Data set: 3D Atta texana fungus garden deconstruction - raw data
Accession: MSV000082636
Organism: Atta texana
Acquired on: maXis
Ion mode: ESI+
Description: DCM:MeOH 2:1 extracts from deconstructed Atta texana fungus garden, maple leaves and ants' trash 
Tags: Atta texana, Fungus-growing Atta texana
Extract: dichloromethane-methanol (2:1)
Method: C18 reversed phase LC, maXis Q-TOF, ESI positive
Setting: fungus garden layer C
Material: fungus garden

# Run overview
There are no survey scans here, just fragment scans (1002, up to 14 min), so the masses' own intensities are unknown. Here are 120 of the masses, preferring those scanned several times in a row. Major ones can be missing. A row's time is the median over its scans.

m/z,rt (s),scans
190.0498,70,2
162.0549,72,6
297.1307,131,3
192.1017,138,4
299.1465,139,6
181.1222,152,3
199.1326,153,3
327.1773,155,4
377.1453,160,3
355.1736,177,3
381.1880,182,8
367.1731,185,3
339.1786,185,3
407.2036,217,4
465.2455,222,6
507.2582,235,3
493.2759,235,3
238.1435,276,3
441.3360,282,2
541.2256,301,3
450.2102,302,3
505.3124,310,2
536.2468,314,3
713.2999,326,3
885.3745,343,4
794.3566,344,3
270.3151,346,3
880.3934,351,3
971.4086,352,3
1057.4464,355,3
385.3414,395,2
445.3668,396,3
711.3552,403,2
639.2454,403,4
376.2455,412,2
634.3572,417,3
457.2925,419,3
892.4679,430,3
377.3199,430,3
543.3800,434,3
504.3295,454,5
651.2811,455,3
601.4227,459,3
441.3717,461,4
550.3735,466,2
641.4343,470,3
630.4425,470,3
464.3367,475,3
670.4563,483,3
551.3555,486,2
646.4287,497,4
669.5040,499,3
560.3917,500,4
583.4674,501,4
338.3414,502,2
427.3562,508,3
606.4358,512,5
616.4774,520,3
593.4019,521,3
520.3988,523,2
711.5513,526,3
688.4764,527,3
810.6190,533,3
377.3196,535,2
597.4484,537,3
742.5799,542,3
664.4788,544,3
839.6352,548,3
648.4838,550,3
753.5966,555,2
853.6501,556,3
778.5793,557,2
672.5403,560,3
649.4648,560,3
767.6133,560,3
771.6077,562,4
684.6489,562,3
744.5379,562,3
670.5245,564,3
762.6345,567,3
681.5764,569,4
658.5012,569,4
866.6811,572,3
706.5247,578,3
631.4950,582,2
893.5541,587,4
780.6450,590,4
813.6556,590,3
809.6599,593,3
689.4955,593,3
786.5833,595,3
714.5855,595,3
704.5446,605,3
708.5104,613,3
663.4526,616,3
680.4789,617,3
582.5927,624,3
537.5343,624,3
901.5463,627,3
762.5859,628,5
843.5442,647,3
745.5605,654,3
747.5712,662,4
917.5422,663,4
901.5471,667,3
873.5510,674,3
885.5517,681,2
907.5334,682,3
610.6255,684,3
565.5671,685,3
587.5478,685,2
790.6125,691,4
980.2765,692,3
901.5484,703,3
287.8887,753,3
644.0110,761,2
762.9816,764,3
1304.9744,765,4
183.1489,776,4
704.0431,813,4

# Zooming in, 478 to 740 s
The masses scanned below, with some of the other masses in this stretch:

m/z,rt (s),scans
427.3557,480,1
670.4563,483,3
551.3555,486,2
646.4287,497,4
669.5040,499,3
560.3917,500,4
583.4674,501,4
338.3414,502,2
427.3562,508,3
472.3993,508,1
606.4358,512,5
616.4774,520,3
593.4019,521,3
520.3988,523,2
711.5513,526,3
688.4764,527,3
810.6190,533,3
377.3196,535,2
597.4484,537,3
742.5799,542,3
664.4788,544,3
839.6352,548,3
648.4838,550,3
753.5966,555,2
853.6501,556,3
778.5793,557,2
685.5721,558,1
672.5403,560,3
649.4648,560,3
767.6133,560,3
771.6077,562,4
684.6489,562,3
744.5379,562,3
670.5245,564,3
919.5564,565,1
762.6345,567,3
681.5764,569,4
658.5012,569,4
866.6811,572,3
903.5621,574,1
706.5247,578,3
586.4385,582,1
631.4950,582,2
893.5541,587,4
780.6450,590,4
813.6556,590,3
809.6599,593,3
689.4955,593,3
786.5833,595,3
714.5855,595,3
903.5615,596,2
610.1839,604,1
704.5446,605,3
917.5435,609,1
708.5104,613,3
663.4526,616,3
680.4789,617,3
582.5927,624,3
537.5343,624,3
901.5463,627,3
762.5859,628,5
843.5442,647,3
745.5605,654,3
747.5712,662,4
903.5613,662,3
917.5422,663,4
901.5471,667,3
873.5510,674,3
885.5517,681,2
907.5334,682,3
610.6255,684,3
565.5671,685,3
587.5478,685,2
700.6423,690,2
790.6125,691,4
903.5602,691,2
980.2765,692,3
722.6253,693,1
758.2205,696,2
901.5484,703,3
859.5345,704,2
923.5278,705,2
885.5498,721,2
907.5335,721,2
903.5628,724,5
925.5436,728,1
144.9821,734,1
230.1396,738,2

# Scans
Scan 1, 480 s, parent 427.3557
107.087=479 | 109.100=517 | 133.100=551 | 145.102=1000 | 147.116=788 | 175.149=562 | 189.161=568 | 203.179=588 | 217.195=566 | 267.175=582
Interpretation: Composition C29H47O2+; not identified further.
Peaks: 145.102 = C11H13+; 147.116 = C11H15+; 175.149 = C13H19+; 203.179 = C15H23+; 217.195 = C16H25+
Structure candidates for C29H46O2 [M+H]+, most likely first: CC(=O)OC1CCC2(C)C(=CCC3C2CCC2(C)C(C(C)C=CCC(C)C)CCC32)C1: 0.14; not listed: 0.86

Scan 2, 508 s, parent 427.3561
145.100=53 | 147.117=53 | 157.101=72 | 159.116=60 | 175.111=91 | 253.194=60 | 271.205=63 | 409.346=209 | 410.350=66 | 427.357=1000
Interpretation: Composition C29H47O2+; not identified further. Likely class: Steroids and steroid derivatives.
Peaks: 147.117 = C11H15+; 157.101 = C12H13+; 159.116 = C12H15+; 175.111 = C12H15O+; 253.194 = C19H25+; 271.205 = C19H27O+; 409.346 = C29H45O+ (loss of H2O); 427.357 = C29H47O2+ (precursor)

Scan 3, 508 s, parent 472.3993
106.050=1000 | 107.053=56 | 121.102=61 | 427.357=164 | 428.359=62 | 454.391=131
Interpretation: Composition C27H54NO5+; not identified further.
Peaks: 106.050 = C3H8NO3+; 121.102 = C9H13+

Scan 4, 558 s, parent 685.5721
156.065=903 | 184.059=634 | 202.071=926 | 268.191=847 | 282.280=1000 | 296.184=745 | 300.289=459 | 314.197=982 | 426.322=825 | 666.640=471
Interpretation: No confident formula. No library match.

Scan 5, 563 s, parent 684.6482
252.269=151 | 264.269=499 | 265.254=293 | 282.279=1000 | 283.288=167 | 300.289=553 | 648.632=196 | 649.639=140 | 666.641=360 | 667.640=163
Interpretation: A weak lead: Cer 42:0;O4, C42H85NO5, [M+H]+.
Peaks: 252.269 = C17H34N+; 264.269 = C18H34N+; 265.254 = C18H33O+; 282.279 = C18H36NO+; 300.289 = C18H38NO2+; 666.641 = C42H84NO4+ (loss of H2O)

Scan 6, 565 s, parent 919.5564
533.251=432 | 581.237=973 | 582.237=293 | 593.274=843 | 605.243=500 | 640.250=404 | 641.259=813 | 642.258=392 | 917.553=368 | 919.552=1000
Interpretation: Ion C55H75N4O8+, likely [M+H]+ of C55H74N4O8; structure open.
Peaks: 533.251 = C32H37O7+; 581.237 = C33H33N4O6+; 582.237 = C34H34N2O7+•; 593.274 = C35H37N4O5+; 605.243 = C37H35NO7+•; 640.250 = C35H36N4O8+•; 641.259 = C35H37N4O8+; 919.552 = C55H75N4O8+ (precursor)

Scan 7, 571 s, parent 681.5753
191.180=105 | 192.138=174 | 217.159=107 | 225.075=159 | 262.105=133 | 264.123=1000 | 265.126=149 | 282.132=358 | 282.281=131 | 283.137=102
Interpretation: No confident formula. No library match.

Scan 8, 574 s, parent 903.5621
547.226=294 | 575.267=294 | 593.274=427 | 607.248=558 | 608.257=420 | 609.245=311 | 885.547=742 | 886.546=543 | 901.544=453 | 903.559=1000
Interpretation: Ion C55H75N4O7+, likely [M+H]+ of C55H74N4O7; structure open.

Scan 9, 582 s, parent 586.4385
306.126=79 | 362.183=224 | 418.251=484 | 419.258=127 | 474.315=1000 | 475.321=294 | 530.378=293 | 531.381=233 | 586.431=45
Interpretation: Ion C36H61NO3P+, likely [M+H]+ of C36H60NO3P; structure open.

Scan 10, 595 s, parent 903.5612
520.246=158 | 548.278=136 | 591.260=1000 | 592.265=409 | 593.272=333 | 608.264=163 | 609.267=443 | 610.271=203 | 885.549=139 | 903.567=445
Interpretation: Ion C55H75N4O7+, likely [M+H]+ of C55H74N4O7; structure open. Likely class: Tetrapyrroles and derivatives.
Peaks: 591.260 = C35H35N4O5+; 608.264 = C37H38NO7+; 609.267 = C35H37N4O6+; 885.549 = C55H73N4O6+ (loss of H2O); 903.567 = C55H75N4O7+ (precursor)

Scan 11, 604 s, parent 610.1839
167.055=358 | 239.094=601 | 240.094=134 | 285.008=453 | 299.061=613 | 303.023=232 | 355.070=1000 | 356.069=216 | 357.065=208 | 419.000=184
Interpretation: Reads as siloxane background ion. This scan alone may not settle the call.

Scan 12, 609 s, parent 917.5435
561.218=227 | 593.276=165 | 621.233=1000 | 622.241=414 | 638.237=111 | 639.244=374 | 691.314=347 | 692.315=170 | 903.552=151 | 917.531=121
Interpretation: Ion C55H73N4O8+, likely [M+H]+ of C55H72N4O8; structure open. This scan alone may not settle the call.
Peaks: 593.276 = C35H37N4O5+; 621.233 = C35H33N4O7+; 622.241 = C37H36NO8+; 638.237 = C35H34N4O8+•; 639.244 = C35H35N4O8+; 691.314 = C40H43N4O7+; 917.531 = C55H73N4O8+ (precursor)

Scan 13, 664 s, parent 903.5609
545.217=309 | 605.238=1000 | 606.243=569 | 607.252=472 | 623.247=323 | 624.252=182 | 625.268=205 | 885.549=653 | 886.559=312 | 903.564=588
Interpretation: Best ion formula, uncertain: C55H75N4O7+.
Peaks: 545.217 = C33H29N4O4+; 605.238 = C35H33N4O6+; 607.252 = C35H35N4O6+; 623.247 = C35H35N4O7+; 625.268 = C35H37N4O7+; 885.549 = C55H73N4O6+ (loss of H2O); 886.559 = C55H74N4O6+•; 903.564 = C55H75N4O7+ (precursor)
Structure candidates for C55H74N4O7 [M+H]+, most likely first: C=Cc1c(C)c2cc3nc(c4c5[nH]c(cc6nc(cc1[nH]2)C(C=O)=C6CC)c(C)c5C(=O)C4(O)C(=O)OC)C(CCC(=O)OCCC(C)CCCC(C)CCCC(C)CCCC(C)C)C3C (in silico): 0.10; not listed: 0.90

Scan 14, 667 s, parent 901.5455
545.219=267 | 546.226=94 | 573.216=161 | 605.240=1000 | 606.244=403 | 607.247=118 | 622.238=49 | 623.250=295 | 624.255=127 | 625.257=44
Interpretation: Tentatively C=Cc1c(C)c2cc3nc(c4c5[nH]c(cc6nc(cc1[nH]2)C(C=O)=C6CC)c(C)c5C(=O)C4(O)C(=O)OC)C(CCC(=O)OCC=C(C)CCCC(C)CCCC(C)CCCC(C)C)C3C or a related isomer (C55H72N4O7, [M+H]+). Likely class: Tetrapyrroles and derivatives.
Peaks: 545.219 = C33H29N4O4+; 573.216 = C36H31NO6+•; 605.240 = C35H33N4O6+; 623.250 = C35H35N4O7+

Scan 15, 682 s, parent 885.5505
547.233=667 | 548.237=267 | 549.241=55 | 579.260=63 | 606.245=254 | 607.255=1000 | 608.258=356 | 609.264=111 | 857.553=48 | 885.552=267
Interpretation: Ion C55H73N4O6+, likely [M+H]+ of C55H72N4O6; structure open. Likely class: Tetrapyrroles and derivatives.
Peaks: 547.233 = C33H31N4O4+; 579.260 = C34H35N4O5+; 606.245 = C35H34N4O6+•; 607.255 = C35H35N4O6+; 857.553 = C54H73N4O5+ (loss of CO); 885.552 = C55H73N4O6+ (precursor)

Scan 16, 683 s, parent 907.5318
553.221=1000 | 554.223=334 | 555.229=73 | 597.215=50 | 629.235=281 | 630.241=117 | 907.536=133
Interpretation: Comes out with scan 15, and together they fit one molecule, C55H72N4O6, as [M+H]+ there and [M+Na]+ here. So this ion is probably C55H72N4NaO6+.
Peaks: 629.235 = C35H34N4NaO6+; 907.536 = C55H72N4NaO6+ (precursor)
Structure candidates for C55H72N4O6 [M+Na]+, most likely first: Pheophytin-b, C=Cc1c(C)c2cc3nc(c4c5[nH]c(cc6nc(cc1[nH]2)C(C=O)=C6CC)c(C)c5C(=O)C4C(=O)OC)C(CCC(=O)OCC=C(C)CCCC(C)CCCC(C)CCCC(C)C)C3C: 0.13; not listed: 0.87

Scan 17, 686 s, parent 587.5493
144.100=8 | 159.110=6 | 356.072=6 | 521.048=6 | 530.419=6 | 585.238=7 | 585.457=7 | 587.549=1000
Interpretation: Composition C36H72N2NaO2+; not identified further. This ion alone may not settle the call.

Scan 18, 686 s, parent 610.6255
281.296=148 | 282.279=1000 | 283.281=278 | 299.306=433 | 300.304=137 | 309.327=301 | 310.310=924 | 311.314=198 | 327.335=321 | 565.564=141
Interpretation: Candidate ion formulas, none certain: C38H80N3O2+ 0.15. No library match.

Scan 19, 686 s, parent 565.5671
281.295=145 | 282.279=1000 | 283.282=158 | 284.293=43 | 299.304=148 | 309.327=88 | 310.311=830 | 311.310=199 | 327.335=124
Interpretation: [M+H]+ of C36H72N2O2; probably N-[2-(hexadecanoylamino)ethyl]octadecanamide, CCCCCCCCCCCCCCCCCC(=O)NCCNC(=O)CCCCCCCCCCCCCCC or a near isomer. Likely class: Fatty Acyls.
Peaks: 281.295 = C18H37N2+; 282.279 = C18H36NO+; 299.304 = C18H39N2O+; 309.327 = C20H41N2+; 310.311 = C20H40NO+

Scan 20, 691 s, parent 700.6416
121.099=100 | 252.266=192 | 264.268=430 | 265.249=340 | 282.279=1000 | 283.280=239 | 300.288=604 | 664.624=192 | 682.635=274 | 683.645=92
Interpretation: Ion C42H86NO6+, likely [M+H]+ of C42H85NO6; structure open. Likely class: Sphingolipids.
Peaks: 264.268 = C18H34N+; 282.279 = C18H36NO+; 300.288 = C18H38NO2+; 664.624 = C42H82NO4+ (loss of 2 H2O); 682.635 = C42H84NO5+ (loss of H2O)

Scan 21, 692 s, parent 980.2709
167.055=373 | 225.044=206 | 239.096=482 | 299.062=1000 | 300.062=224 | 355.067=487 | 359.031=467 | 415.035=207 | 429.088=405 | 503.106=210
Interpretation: Reads as siloxane background ion.

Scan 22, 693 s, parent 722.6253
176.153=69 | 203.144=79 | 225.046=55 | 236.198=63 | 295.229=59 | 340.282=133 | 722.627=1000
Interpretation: Appears at about the same time as scan 20, and together they fit one molecule, C42H85NO6, as [M+H]+ there and [M+Na]+ here. The ion is then C42H85NNaO6+.
Peaks: 236.198 = C13H27NNaO+; 340.282 = C18H39NNaO3+; 722.627 = C42H85NNaO6+ (precursor)

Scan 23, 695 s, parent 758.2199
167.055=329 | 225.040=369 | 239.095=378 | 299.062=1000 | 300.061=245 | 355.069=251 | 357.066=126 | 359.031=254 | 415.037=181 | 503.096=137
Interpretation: Reads as siloxane background ion.

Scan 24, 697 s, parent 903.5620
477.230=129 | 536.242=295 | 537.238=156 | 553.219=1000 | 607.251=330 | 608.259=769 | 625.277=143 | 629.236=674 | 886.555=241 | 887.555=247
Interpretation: Best ion formula, uncertain: C55H75N4O7+. Likely class: Tetrapyrroles and derivatives. This scan alone may not settle the call.
Peaks: 536.242 = C34H34NO5+; 537.238 = C33H33N2O5+; 553.219 = C32H31N3O6+•; 607.251 = C35H35N4O6+; 625.277 = C36H39N3O7+•

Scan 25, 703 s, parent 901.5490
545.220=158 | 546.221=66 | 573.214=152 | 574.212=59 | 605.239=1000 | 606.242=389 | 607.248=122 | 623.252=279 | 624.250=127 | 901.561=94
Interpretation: Tentatively C=Cc1c(C)c2cc3nc(c4c5[nH]c(cc6nc(cc1[nH]2)C(C=O)=C6CC)c(C)c5C(=O)C4(O)C(=O)OC)C(CCC(=O)OCC=C(C)CCCC(C)CCCC(C)CCCC(C)C)C3C or a related isomer (C55H72N4O7, [M+H]+).
Peaks: 545.220 = C33H29N4O4+; 573.214 = C34H29N4O5+; 605.239 = C35H33N4O6+; 623.252 = C35H35N4O7+

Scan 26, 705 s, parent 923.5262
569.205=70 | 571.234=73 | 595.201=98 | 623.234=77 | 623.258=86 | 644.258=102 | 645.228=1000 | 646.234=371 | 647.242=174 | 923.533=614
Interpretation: Elutes with scan 25, and together they fit one molecule, C55H72N4O7, as [M+H]+ there and [M+Na]+ here. The ion is then C55H72N4NaO7+.

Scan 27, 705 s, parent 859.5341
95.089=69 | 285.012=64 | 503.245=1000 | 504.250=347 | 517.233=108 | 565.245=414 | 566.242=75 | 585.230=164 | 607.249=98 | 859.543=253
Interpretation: Ion C53H71N4O6+, likely [M+H]+ of C53H70N4O6; structure open. This scan alone may not settle the call.
Peaks: 517.233 = C30H33N2O6+; 565.245 = C33H33N4O5+; 859.543 = C53H71N4O6+ (precursor)

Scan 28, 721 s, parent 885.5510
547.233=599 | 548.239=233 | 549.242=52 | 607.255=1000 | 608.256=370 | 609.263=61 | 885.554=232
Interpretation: Ion C55H73N4O6+, likely [M+H]+ of C55H72N4O6; structure open. Likely class: Tetrapyrroles and derivatives.
Peaks: 547.233 = C33H31N4O4+; 607.255 = C35H35N4O6+; 885.554 = C55H73N4O6+ (precursor)

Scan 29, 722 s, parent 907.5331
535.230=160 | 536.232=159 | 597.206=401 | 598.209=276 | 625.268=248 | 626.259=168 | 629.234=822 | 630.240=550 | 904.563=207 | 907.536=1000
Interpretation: Elutes with scan 28, and the two masses fit one molecule, C55H72N4O6, as [M+H]+ there and [M+Na]+ here. The ion is then C55H72N4NaO6+.
Peaks: 535.230 = C30H32N4NaO4+; 598.209 = C35H31N2NaO6+•; 626.259 = C37H37N3NaO5+; 629.234 = C35H34N4NaO6+; 907.536 = C55H72N4NaO6+ (precursor)
Structure candidates for C55H72N4O6 [M+Na]+, most likely first: C=CC1=C(C)C2=NC1=CC1=NC(=C(CC)C1=CO)C=c1[nH]c3c(c1C)C(=O)C(C(=O)OC)C=3C1=NC(=C2)C(C)C1CCC(=O)OCC=C(C)CCCC(C)CCCC(C)CCCC(C)C: 0.12; CCC1=C(C)C2=NC1=CC1=NC3=C(C4=NC(=CC5=NC(=C2)C(C(C)=O)=C5C)C(C)C4CCC(=O)OCC=C(C)CCCC(C)CCCC(C)CCCC(C)C)C(C(=O)OC)C(=O)C3=C1C (in silico): 0.05; C=CC1=C2C=C3N=C(C=c4[nH]c5c(c4C)C(=O)C(C(=O)OC)C=5C4=NC(=CC(=N2)C1=CO)C(C)C4CCC(=O)OCC=C(C)CCCC(C)CCCC(C)CCCC(C)C)C(CC)=C3C: 0.05; not listed: 0.78

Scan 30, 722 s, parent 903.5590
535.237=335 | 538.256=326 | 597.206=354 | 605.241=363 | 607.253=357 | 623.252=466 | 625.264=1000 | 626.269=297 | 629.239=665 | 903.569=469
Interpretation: Best ion formula, uncertain: C55H75N4O7+.
Peaks: 535.237 = C34H33NO5+•; 605.241 = C35H33N4O6+; 607.253 = C35H35N4O6+; 623.252 = C35H35N4O7+; 625.264 = C35H37N4O7+; 903.569 = C55H75N4O7+ (precursor)
Structure candidates for C55H74N4O7 [M+H]+, most likely first: C=Cc1c(C)c2cc3nc(c4c5nc(cc6[nH]c(cc1[nH]2)c(C)c6CC)C(C)=C5C(=O)OC4(O)C(=O)OC)C(CCC(=O)OCC=C(C)CCCC(C)CCCC(C)CCCC(C)C)C3C: 0.07; CCC1=C(C)C2=NC1=CC1=C(C)C3=C(O)C(O)(C(=O)OC)C(=C4NC(=CC5=NC(=C2)C(C(C)=O)=C5C)C(C)C4CCC(=O)OCC=C(C)CCCC(C)CCCC(C)CCCC(C)C)C3=N1: 0.05; not listed: 0.88

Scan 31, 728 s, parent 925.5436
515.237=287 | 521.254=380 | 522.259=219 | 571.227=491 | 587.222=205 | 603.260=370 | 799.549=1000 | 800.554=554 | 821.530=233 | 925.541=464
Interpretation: Best ion formula, uncertain: C55H74N4NaO7+. This scan alone may not settle the call.
Peaks: 515.237 = C28H34N3NaO5+•; 571.227 = C30H34N3NaO7+•; 925.541 = C55H74N4NaO7+ (precursor)

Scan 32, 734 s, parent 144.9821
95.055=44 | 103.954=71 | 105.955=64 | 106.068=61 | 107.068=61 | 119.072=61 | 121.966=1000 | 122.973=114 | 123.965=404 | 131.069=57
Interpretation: Reads as inorganic or metal-containing ion.

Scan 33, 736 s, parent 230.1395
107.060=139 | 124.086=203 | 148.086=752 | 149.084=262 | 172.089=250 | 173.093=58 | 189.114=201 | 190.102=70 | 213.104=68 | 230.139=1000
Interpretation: Ion C12H16N5+, likely [M+H]+ of C12H15N5; structure open. Likely class: Diazines. This scan alone may not settle the call.
Peaks: 107.060 = C6H7N2+; 124.086 = C6H10N3+; 148.086 = C8H10N3+ (loss of C4H6N2); 189.114 = C10H13N4+ (loss of C2H3N); 230.139 = C12H16N5+ (precursor)
Structure candidates for C12H15N5 [M+H]+, most likely first: Cc1cc(Nc2cc(C)nc(C)n2)nc(C)n1: 0.34; not listed: 0.66

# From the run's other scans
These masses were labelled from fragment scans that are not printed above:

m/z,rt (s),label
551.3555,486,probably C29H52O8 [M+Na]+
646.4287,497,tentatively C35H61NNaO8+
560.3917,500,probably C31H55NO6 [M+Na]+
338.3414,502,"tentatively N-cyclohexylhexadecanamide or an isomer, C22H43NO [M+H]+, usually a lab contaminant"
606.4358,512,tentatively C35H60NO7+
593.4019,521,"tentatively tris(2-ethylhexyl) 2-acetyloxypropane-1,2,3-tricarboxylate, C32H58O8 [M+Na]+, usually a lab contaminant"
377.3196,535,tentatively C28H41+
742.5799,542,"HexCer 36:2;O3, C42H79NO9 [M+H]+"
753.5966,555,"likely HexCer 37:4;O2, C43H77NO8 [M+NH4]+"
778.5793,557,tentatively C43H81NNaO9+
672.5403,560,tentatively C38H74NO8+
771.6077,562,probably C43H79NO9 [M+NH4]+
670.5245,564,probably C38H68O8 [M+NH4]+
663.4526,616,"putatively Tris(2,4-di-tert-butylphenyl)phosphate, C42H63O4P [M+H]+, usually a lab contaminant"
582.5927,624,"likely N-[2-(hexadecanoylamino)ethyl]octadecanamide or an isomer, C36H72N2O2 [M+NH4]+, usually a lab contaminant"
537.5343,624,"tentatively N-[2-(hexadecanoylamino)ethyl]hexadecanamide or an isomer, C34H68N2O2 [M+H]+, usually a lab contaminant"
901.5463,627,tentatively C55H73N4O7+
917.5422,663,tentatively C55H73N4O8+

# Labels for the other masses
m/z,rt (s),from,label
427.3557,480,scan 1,C29H47O2+
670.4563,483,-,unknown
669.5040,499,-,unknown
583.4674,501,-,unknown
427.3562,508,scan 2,C29H47O2+
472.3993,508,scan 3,C27H54NO5+
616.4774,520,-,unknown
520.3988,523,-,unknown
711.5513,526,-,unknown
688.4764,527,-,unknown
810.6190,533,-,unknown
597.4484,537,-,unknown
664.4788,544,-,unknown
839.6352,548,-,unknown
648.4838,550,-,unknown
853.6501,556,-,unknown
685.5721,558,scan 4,unknown
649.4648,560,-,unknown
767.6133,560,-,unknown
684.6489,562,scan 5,"tentatively Cer 42:0;O4, C42H85NO5 [M+H]+"
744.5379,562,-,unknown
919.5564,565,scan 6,probably C55H74N4O8 [M+H]+
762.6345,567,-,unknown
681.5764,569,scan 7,unknown
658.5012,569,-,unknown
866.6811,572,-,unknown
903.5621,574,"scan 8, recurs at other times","probably C55H74N4O7 [M+H]+ (perhaps background, or a peak's tail)"
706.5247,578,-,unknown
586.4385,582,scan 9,probably C36H60NO3P [M+H]+
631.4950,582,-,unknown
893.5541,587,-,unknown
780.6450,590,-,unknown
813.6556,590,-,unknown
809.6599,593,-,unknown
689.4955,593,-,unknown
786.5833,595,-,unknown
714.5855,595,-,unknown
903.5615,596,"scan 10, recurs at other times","probably C55H74N4O7 [M+H]+ (perhaps background, or a peak's tail)"
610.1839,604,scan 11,probably a siloxane background ion
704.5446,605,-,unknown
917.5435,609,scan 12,probably C55H72N4O8 [M+H]+
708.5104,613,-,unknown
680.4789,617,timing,"probably [M+NH4]+ of the molecule that gives 663.4526 (putatively Tris(2,4-di-tert-butylphenyl)phosphate), usually a lab contaminant"
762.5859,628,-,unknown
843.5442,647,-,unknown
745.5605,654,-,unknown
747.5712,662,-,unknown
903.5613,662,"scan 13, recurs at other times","tentatively C55H75N4O7+ (perhaps background, or a peak's tail)"
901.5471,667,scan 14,"tentatively C=Cc1c(C)c2cc3nc(c4c5[nH]c(cc6nc(cc1[nH]2)C(C=O)=C6CC)c(C)c5C(=O)C4(O)C(=O)OC)C(CCC(=O)OCC=C(C)CCCC(C)CCCC(C)CCCC(C)C)C3C or an isomer, C55H72N4O7 [M+H]+"
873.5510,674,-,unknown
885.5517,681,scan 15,probably C55H72N4O6 [M+H]+
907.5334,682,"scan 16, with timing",probably [M+Na]+ of the molecule that gives 885.5517 (C55H72N4O6)
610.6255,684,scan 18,unknown
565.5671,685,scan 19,"likely N-[2-(hexadecanoylamino)ethyl]octadecanamide or an isomer, C36H72N2O2 [M+H]+, usually a lab contaminant"
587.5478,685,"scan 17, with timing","probably [M+Na]+ of the molecule that gives 565.5671 (likely N-[2-(hexadecanoylamino)ethyl]octadecanamide or an isomer), usually a lab contaminant"
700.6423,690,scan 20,probably C42H85NO6 [M+H]+
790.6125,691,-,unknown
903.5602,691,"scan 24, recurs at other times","tentatively C55H75N4O7+ (perhaps background, or a peak's tail)"
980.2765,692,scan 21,probably a siloxane background ion
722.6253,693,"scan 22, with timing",probably [M+Na]+ of the molecule that gives 700.6423 (C42H85NO6)
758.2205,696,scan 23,probably a siloxane background ion
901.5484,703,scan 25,"tentatively C=Cc1c(C)c2cc3nc(c4c5[nH]c(cc6nc(cc1[nH]2)C(C=O)=C6CC)c(C)c5C(=O)C4(O)C(=O)OC)C(CCC(=O)OCC=C(C)CCCC(C)CCCC(C)CCCC(C)C)C3C or an isomer, C55H72N4O7 [M+H]+"
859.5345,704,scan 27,probably C53H70N4O6 [M+H]+
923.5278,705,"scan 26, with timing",probably [M+Na]+ of the molecule that gives 901.5484 (C55H72N4O7)
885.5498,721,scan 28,probably C55H72N4O6 [M+H]+
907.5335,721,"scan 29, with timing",probably [M+Na]+ of the molecule that gives 885.5498 (C55H72N4O6)
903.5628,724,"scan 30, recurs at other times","tentatively C55H75N4O7+ (perhaps background, or a peak's tail)"
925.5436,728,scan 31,tentatively C55H74N4NaO7+
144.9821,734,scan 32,probably an inorganic or metal-containing ion
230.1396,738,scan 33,probably C12H15N5 [M+H]+

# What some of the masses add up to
- At 616 s, 2 masses probably come from one molecule, putatively Tris(2,4-di-tert-butylphenyl)phosphate (C42H63O4P), usually a lab contaminant: 663.4526 [M+H]+ and 680.4789 [M+NH4]+.
- At 681 s, 2 masses probably come from one molecule, C55H72N4O6: 885.5517 [M+H]+ and 907.5334 [M+Na]+.
- At 685 s, 2 masses probably come from one molecule, likely N-[2-(hexadecanoylamino)ethyl]octadecanamide or an isomer (C36H72N2O2), usually a lab contaminant: 565.5671 [M+H]+ and 587.5478 [M+Na]+.
- At 690 s, 2 masses probably come from one molecule, C42H85NO6: 700.6423 [M+H]+ and 722.6253 [M+Na]+.
- At 703 s, 2 masses probably come from one molecule, tentatively C=Cc1c(C)c2cc3nc(c4c5[nH]c(cc6nc(cc1[nH]2)C(C=O)=C6CC)c(C)c5C(=O)C4(O)C(=O)OC)C(CCC(=O)OCC=C(C)CCCC(C)CCCC(C)CCCC(C)C)C3C or an isomer (C55H72N4O7): 901.5484 [M+H]+ and 923.5278 [M+Na]+.
- At 721 s, 2 masses probably come from one molecule, C55H72N4O6: 885.5498 [M+H]+ and 907.5335 [M+Na]+.